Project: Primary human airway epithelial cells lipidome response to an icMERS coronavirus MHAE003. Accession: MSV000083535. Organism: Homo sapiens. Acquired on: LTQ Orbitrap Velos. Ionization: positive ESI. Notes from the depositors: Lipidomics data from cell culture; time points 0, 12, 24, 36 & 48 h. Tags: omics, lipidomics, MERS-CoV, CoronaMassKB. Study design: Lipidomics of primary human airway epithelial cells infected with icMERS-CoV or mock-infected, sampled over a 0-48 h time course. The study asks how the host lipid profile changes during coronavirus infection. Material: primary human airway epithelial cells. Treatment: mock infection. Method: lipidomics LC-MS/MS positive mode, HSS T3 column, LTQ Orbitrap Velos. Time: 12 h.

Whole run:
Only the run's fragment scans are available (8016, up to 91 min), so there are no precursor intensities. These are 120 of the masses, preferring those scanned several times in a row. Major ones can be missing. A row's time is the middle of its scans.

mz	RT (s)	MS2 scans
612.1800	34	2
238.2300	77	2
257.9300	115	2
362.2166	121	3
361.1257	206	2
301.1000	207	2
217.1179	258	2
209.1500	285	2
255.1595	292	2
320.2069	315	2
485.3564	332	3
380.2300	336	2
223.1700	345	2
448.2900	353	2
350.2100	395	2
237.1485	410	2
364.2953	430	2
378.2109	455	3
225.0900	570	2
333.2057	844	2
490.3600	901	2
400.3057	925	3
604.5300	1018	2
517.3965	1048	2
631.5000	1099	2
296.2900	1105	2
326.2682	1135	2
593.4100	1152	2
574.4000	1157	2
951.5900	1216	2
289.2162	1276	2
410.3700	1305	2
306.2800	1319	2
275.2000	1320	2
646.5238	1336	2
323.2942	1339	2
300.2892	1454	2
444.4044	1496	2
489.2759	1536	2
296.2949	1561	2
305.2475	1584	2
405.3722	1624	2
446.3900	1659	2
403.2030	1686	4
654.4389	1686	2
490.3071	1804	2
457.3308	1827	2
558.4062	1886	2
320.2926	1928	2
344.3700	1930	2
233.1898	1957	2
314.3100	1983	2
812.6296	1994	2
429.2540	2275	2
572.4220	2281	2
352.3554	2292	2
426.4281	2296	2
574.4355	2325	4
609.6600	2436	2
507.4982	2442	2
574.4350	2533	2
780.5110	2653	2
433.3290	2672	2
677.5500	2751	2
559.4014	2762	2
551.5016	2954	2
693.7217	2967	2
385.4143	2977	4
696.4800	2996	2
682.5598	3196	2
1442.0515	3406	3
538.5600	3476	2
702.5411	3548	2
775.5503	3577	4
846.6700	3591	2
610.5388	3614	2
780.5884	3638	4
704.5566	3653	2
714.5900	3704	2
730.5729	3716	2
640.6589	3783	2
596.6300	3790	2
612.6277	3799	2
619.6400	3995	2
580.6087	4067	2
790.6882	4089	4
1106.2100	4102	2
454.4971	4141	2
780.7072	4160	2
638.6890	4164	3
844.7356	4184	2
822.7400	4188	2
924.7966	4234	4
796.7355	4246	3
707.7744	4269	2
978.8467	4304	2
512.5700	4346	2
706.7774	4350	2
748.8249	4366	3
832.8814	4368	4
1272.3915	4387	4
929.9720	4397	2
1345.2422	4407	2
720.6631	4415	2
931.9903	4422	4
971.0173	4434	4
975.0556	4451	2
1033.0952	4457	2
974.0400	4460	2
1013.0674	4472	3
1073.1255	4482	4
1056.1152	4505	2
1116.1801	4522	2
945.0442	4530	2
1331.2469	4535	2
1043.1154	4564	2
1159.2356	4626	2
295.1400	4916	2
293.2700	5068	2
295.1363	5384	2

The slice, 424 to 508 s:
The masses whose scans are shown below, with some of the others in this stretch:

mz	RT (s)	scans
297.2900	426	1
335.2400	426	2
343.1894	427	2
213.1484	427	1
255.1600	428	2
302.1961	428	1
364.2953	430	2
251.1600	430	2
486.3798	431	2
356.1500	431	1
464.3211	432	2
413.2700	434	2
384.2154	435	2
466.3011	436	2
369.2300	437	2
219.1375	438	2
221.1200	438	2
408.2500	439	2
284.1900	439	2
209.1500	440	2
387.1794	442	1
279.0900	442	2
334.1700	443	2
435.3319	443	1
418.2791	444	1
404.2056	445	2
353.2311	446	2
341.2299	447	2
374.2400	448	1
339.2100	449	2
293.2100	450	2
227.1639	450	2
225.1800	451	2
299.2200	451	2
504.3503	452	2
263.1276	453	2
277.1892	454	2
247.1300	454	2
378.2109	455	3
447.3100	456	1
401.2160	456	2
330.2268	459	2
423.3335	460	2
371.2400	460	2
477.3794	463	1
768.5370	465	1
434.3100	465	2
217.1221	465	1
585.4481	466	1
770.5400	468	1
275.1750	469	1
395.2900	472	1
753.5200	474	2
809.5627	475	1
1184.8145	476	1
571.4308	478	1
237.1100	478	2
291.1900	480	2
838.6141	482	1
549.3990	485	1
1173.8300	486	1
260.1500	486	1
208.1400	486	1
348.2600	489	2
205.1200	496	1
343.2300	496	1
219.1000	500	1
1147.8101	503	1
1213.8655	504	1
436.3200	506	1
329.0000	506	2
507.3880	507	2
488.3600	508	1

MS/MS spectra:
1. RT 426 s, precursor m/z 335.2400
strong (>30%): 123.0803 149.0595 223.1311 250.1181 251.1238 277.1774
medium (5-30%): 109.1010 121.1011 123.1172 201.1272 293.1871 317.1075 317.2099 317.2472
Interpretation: Low-mass fragments fit 123.1172 C9H15+, 121.1011 C9H13+, 109.1010 C8H13+.

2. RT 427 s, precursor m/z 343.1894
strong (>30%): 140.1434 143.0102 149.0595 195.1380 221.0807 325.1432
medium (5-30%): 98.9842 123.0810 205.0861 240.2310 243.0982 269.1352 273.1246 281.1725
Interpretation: Best ion formula, uncertain: C14H32O7P+. This scan alone may not settle the call.
Assigned peaks: m/z 273.1246 C13H22O4P+; m/z 243.0982 C8H20O6P+; m/z 195.1380 C12H19O2+; m/z 149.0595 C9H9O2+; m/z 143.0102 C2H8O5P+; m/z 123.0810 C8H11O+; m/z 98.9842 H4O4P+

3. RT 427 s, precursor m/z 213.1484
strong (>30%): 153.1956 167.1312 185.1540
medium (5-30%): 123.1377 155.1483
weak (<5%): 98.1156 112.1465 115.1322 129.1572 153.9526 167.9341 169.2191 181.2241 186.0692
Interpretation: Best ion formula, uncertain: C12H21O3+.
Assigned peaks: m/z 185.1540 C11H21O2+ (loss of CO)

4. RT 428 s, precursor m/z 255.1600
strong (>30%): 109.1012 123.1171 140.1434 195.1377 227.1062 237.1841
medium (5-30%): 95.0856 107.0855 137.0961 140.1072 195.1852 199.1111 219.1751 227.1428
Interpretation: Best ion formula, uncertain: C14H23O4+. Another ion of the same compound would help confirm this.

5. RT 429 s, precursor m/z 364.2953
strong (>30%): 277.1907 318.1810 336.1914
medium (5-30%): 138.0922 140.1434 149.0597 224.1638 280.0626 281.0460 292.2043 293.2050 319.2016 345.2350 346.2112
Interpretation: Low-mass fragments fit 140.1434 C9H18N+, 138.0922 C8H12NO+.

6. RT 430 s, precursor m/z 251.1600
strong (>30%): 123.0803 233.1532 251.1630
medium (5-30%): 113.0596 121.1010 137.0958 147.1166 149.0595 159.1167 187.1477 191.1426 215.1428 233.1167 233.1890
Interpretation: No confident match or formula.

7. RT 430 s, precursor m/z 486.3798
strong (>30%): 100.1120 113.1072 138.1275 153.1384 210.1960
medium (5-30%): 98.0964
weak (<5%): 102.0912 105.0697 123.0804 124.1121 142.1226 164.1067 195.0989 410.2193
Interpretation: Low-mass fragments fit 153.1384 C9H17N2+, 138.1275 C9H16N+, 113.1072 C6H13N2+, 100.1120 C6H14N+, 98.0964 C6H12N+.

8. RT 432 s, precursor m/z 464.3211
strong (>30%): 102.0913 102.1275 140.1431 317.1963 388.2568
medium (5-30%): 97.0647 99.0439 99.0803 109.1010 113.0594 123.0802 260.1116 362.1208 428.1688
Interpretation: Low-mass fragments fit 140.1431 C9H18N+, 109.1010 C8H13+, 102.1275 C6H16N+.

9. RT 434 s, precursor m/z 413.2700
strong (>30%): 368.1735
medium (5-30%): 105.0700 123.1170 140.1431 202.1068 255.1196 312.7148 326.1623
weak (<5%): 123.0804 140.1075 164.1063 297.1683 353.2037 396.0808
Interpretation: Low-mass fragments fit 140.1431 C9H18N+, 123.1170 C9H15+, 105.0700 C8H9+.

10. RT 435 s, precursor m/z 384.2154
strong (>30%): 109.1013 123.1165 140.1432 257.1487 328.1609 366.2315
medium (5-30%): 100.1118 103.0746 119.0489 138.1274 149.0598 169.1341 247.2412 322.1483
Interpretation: Low-mass fragments fit 169.1341 C9H17N2O+, 140.1432 C9H18N+, 138.1274 C9H16N+, 123.1165 C9H15+, 109.1013 C8H13+, 100.1118 C6H14N+.

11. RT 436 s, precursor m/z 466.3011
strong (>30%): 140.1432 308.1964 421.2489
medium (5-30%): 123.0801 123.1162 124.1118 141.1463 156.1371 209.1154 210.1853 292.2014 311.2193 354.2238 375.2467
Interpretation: Low-mass fragments fit 140.1432 C9H18N+, 124.1118 C8H14N+, 123.1162 C9H15+.

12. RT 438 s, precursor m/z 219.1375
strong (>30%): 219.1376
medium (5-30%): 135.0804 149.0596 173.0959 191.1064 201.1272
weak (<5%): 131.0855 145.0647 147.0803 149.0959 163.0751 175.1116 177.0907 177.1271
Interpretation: Composition C14H19O2+; not identified further.
Assigned peaks: m/z 219.1376 C14H19O2+ (precursor); m/z 201.1272 C14H17O+ (loss of H2O); m/z 191.1064 C12H15O2+ (loss of C2H4); m/z 177.1271 C12H17O+ (loss of C2H2O); m/z 177.0907 C11H13O2+ (loss of C3H6); m/z 175.1116 C12H15O+ (loss of C2H4O); m/z 173.0959 C12H13O+ (loss of C2H6O); m/z 163.0751 C10H11O2+ (loss of C4H8); m/z 149.0959 C10H13O+ (loss of C4H6O); m/z 149.0596 C9H9O2+ (loss of C5H10); m/z 147.0803 C10H11O+ (loss of C4H8O); m/z 145.0647 C10H9O+ (loss of C4H10O); m/z 135.0804 C9H11O+ (loss of C5H8O); m/z 131.0855 C10H11+ (loss of C4H8O2)

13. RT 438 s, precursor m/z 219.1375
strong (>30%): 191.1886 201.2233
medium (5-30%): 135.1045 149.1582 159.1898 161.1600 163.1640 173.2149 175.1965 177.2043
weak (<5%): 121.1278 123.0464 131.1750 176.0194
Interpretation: Composition C14H19O2+; not identified further. This scan alone may not settle the call. Much of the strong signal is not assigned to this ion.

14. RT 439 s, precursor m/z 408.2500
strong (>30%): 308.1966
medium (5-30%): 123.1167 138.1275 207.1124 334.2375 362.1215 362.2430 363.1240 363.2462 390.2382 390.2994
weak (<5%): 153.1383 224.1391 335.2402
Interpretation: Low-mass fragments fit 138.1275 C9H16N+, 123.1167 C9H15+. Ranked ion formulas (unconfirmed): C21H34N3O5+ 0.12.

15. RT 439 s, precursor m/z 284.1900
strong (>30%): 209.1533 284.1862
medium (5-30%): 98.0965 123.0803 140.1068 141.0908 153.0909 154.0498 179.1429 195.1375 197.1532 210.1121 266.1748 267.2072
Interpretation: Low-mass fragments fit 98.0965 C6H12N+.

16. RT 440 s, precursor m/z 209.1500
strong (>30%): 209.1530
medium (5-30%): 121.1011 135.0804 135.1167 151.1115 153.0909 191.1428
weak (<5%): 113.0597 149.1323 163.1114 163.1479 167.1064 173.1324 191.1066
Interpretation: Unknown.

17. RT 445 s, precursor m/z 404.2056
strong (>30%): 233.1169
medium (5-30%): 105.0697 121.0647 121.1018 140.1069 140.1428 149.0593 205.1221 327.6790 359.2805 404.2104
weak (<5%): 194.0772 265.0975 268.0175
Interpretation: Best ion formula, uncertain: C22H30NO6+.
Assigned peaks: m/z 404.2104 C22H30NO6+ (precursor); m/z 233.1169 C14H17O3+; m/z 205.1221 C13H17O2+; m/z 149.0593 C9H9O2+; m/z 140.1428 C9H18N+; m/z 140.1069 C8H14NO+; m/z 121.1018 C9H13+; m/z 121.0647 C8H9O+; m/z 105.0697 C8H9+

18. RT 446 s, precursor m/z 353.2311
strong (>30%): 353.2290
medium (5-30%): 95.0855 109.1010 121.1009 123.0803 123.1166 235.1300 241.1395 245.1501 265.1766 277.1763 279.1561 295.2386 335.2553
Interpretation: Low-mass fragments fit 123.1166 C9H15+, 121.1009 C9H13+, 109.1010 C8H13+, 95.0855 C7H11+.

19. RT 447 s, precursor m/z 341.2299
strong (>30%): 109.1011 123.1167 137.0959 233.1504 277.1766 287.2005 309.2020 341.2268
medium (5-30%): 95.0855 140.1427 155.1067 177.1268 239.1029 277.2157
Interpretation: Precursor loses 3 H2O to 287.2005, CH2O2 + H2O to 277.2157. Low-mass fragments fit 140.1427 C9H18N+, 123.1167 C9H15+, 109.1011 C8H13+, 95.0855 C7H11+.

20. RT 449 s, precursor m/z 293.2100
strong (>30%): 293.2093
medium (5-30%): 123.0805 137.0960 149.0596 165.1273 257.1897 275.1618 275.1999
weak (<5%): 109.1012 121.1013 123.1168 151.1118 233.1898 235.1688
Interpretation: Composition C18H29O3+; not identified further.
Assigned peaks: m/z 293.2093 C18H29O3+ (precursor); m/z 275.1999 C18H27O2+ (loss of H2O); m/z 257.1897 C18H25O+ (loss of 2 H2O); m/z 235.1688 C15H23O2+ (loss of C3H6O); m/z 233.1898 C16H25O+ (loss of C2H4O2); m/z 165.1273 C11H17O+; m/z 151.1118 C10H15O+; m/z 149.0596 C9H9O2+; m/z 137.0960 C9H13O+; m/z 123.1168 C9H15+; m/z 123.0805 C8H11O+; m/z 121.1013 C9H13+; m/z 109.1012 C8H13+

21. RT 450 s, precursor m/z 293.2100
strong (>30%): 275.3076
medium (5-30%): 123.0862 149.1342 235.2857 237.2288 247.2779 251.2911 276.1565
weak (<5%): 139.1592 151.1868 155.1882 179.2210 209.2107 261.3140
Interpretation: Composition C18H29O3+; not identified further. This scan alone may not settle the call. Much of the strong signal is not assigned to this ion.

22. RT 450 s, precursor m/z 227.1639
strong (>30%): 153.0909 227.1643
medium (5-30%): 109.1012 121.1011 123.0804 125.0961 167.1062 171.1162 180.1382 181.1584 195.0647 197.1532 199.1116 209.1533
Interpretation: Composition C13H23O3+; not identified further.
Assigned peaks: m/z 227.1643 C13H23O3+ (precursor); m/z 209.1533 C13H21O2+ (loss of H2O); m/z 197.1532 C12H21O2+ (loss of CH2O); m/z 181.1584 C12H21O+ (loss of CH2O2); m/z 167.1062 C10H15O2+ (loss of C3H8O); m/z 153.0909 C9H13O2+ (loss of C4H10O); m/z 125.0961 C8H13O+; m/z 123.0804 C8H11O+; m/z 121.1011 C9H13+; m/z 109.1012 C8H13+

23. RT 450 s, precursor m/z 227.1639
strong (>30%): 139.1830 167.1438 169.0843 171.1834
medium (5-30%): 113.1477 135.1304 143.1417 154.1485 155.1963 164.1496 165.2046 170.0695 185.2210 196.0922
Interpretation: Best ion formula, uncertain: C13H23O3+.

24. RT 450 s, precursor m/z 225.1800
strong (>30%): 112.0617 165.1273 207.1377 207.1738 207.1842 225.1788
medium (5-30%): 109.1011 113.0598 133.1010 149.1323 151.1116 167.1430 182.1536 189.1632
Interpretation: Not annotated.

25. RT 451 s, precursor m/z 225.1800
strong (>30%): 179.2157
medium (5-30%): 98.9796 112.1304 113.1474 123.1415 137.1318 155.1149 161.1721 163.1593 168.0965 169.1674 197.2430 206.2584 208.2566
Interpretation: Unknown.

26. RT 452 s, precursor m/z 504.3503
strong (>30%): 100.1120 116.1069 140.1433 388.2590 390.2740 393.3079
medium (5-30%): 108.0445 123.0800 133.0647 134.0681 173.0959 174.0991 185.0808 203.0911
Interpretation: Low-mass fragments fit 140.1433 C9H18N+, 100.1120 C6H14N+.

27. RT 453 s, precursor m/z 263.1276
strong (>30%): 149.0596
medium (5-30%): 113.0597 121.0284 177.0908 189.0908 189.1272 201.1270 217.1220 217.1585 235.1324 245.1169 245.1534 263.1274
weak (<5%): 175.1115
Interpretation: Composition C15H19O4+; not identified further.
Assigned peaks: m/z 263.1274 C15H19O4+ (precursor); m/z 245.1169 C15H17O3+ (loss of H2O); m/z 235.1324 C14H19O3+ (loss of CO); m/z 217.1220 C14H17O2+ (loss of CH2O2); m/z 201.1270 C14H17O+ (loss of CH2O3); m/z 189.1272 C13H17O+ (loss of C2H2O3); m/z 189.0908 C12H13O2+ (loss of C3H6O2); m/z 177.0908 C11H13O2+ (loss of C4H6O2); m/z 175.1115 C12H15O+ (loss of C3H4O3); m/z 149.0596 C9H9O2+; m/z 121.0284 C7H5O2+; m/z 113.0597 C6H9O2+

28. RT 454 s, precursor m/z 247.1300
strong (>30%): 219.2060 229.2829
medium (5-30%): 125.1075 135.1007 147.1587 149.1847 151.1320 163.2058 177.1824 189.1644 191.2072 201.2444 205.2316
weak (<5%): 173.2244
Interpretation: Best ion formula, uncertain: C13H20NaO3+. Another ion of the same compound would help confirm this. Much of the strong signal is not assigned to this ion.

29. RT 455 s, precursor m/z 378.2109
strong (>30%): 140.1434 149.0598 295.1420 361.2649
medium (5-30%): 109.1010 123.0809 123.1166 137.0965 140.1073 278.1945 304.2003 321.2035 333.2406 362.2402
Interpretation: Best ion formula, uncertain: C17H32NO8+. The call may need more than this one scan.
Assigned peaks: m/z 295.1420 C15H21NO5+•; m/z 278.1945 C13H28NO5+; m/z 149.0598 C9H9O2+; m/z 137.0965 C9H13O+; m/z 123.1166 C9H15+; m/z 123.0809 C8H11O+; m/z 109.1010 C8H13+

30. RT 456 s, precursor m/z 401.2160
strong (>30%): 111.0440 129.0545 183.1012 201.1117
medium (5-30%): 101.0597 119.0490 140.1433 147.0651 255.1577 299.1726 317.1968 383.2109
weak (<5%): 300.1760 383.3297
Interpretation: Composition C20H33O8+; not identified further.
Assigned peaks: m/z 317.1968 C16H29O6+ (loss of C4H4O2); m/z 255.1577 C14H23O4+; m/z 201.1117 C10H17O4+; m/z 183.1012 C10H15O3+; m/z 147.0651 C6H11O4+; m/z 129.0545 C6H9O3+; m/z 119.0490 C8H7O+; m/z 111.0440 C6H7O2+; m/z 101.0597 C5H9O2+

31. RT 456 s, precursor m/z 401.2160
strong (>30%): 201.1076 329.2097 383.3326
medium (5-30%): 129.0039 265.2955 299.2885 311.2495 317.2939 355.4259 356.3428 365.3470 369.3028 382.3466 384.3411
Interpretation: Composition C20H33O8+; not identified further. This scan alone may not settle the call. Much of the strong signal is not assigned to this ion.

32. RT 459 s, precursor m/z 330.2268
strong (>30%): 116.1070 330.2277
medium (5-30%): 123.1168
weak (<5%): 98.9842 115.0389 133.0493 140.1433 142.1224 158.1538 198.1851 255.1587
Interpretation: Ion C17H32NO5+, likely [M+H]+ of C17H31NO5; structure open. Likely class: Fatty Acyls.
Structure candidates for C17H31NO5 [M+H]+, most likely first: COCCN1C(C)(C)CC(OC(=O)CCCC(=O)O)CC1(C)C (in silico) 9%; COCCN1C(C)(C)CC(OC(=O)CCC(=O)OC)CC1(C)C (in silico) 6%; none of these 85%
Assigned peaks: m/z 330.2277 C17H32NO5+ (precursor); m/z 142.1224 C8H16NO+; m/z 140.1433 C9H18N+; m/z 123.1168 C9H15+; m/z 116.1070 C6H14NO+; m/z 115.0389 C5H7O3+

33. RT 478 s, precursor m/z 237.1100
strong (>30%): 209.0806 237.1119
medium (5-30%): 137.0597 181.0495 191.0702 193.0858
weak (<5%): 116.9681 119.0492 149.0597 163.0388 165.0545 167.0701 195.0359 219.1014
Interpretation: Ion C13H17O4+, likely [M+H]+ of C13H16O4; structure open.
Assigned peaks: m/z 237.1119 C13H17O4+ (precursor); m/z 219.1014 C13H15O3+ (loss of H2O); m/z 209.0806 C11H13O4+ (loss of C2H4); m/z 193.0858 C11H13O3+ (loss of C2H4O); m/z 191.0702 C11H11O3+ (loss of C2H6O); m/z 181.0495 C9H9O4+ (loss of C4H8); m/z 149.0597 C9H9O2+ (loss of C4H8O2); m/z 137.0597 C8H9O2+

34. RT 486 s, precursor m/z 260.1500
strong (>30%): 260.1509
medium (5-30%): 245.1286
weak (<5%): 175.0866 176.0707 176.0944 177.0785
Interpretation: No confident match or formula.

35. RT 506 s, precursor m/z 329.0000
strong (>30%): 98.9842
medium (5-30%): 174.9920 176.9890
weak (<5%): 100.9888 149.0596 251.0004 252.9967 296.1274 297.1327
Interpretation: Ion C10H14KN2O4S2+, likely [M+K]+ of C10H14N2O4S2; structure open.
Assigned peaks: m/z 176.9890 C6H6KN2S+; m/z 98.9842 C2H4KO2+

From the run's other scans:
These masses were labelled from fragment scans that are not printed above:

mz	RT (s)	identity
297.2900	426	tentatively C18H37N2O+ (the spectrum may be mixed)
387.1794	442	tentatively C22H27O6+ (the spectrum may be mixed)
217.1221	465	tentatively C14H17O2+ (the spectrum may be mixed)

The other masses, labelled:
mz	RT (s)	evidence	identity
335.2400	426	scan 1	unlabelled
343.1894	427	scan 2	tentatively C14H32O7P+
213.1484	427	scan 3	tentatively C12H21O3+
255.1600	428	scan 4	tentatively C14H23O4+
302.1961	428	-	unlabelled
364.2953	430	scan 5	unlabelled
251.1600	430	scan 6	unlabelled
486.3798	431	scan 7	unlabelled
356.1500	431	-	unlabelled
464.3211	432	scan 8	unlabelled
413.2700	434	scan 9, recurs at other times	unlabelled (perhaps background, or a peak's tail)
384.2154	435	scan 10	unlabelled
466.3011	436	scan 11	unlabelled
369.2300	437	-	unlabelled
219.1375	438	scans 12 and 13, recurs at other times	C14H19O2+ (perhaps background, or a peak's tail)
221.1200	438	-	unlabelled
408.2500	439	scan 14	unlabelled
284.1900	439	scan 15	unlabelled
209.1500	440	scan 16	unlabelled
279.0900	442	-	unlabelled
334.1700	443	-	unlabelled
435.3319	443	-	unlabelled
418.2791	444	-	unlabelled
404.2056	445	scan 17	tentatively C22H30NO6+
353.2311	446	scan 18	unlabelled
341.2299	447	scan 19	unlabelled
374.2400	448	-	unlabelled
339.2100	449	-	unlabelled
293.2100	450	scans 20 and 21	C18H29O3+
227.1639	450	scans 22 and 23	C13H23O3+
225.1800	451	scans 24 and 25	unlabelled
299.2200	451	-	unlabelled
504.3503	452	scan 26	unlabelled
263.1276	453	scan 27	C15H19O4+
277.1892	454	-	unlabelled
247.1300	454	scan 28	tentatively C13H20NaO3+ (the spectrum may be mixed)
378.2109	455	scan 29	tentatively C17H32NO8+
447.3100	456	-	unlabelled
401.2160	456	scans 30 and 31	C20H33O8+
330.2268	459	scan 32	probably C17H31NO5 [M+H]+
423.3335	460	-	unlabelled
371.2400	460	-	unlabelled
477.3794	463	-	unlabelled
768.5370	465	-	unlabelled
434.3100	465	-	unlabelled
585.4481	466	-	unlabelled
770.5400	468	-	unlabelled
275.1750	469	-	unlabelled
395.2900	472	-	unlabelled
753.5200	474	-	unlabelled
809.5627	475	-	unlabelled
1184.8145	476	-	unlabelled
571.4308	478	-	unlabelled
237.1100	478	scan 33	probably C13H16O4 [M+H]+
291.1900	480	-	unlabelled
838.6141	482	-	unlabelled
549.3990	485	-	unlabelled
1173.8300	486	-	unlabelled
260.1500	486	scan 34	unlabelled
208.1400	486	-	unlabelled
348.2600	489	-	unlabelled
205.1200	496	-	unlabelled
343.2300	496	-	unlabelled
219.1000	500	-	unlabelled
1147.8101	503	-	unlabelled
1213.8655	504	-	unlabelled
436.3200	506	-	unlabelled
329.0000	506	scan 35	probably C10H14N2O4S2 [M+K]+
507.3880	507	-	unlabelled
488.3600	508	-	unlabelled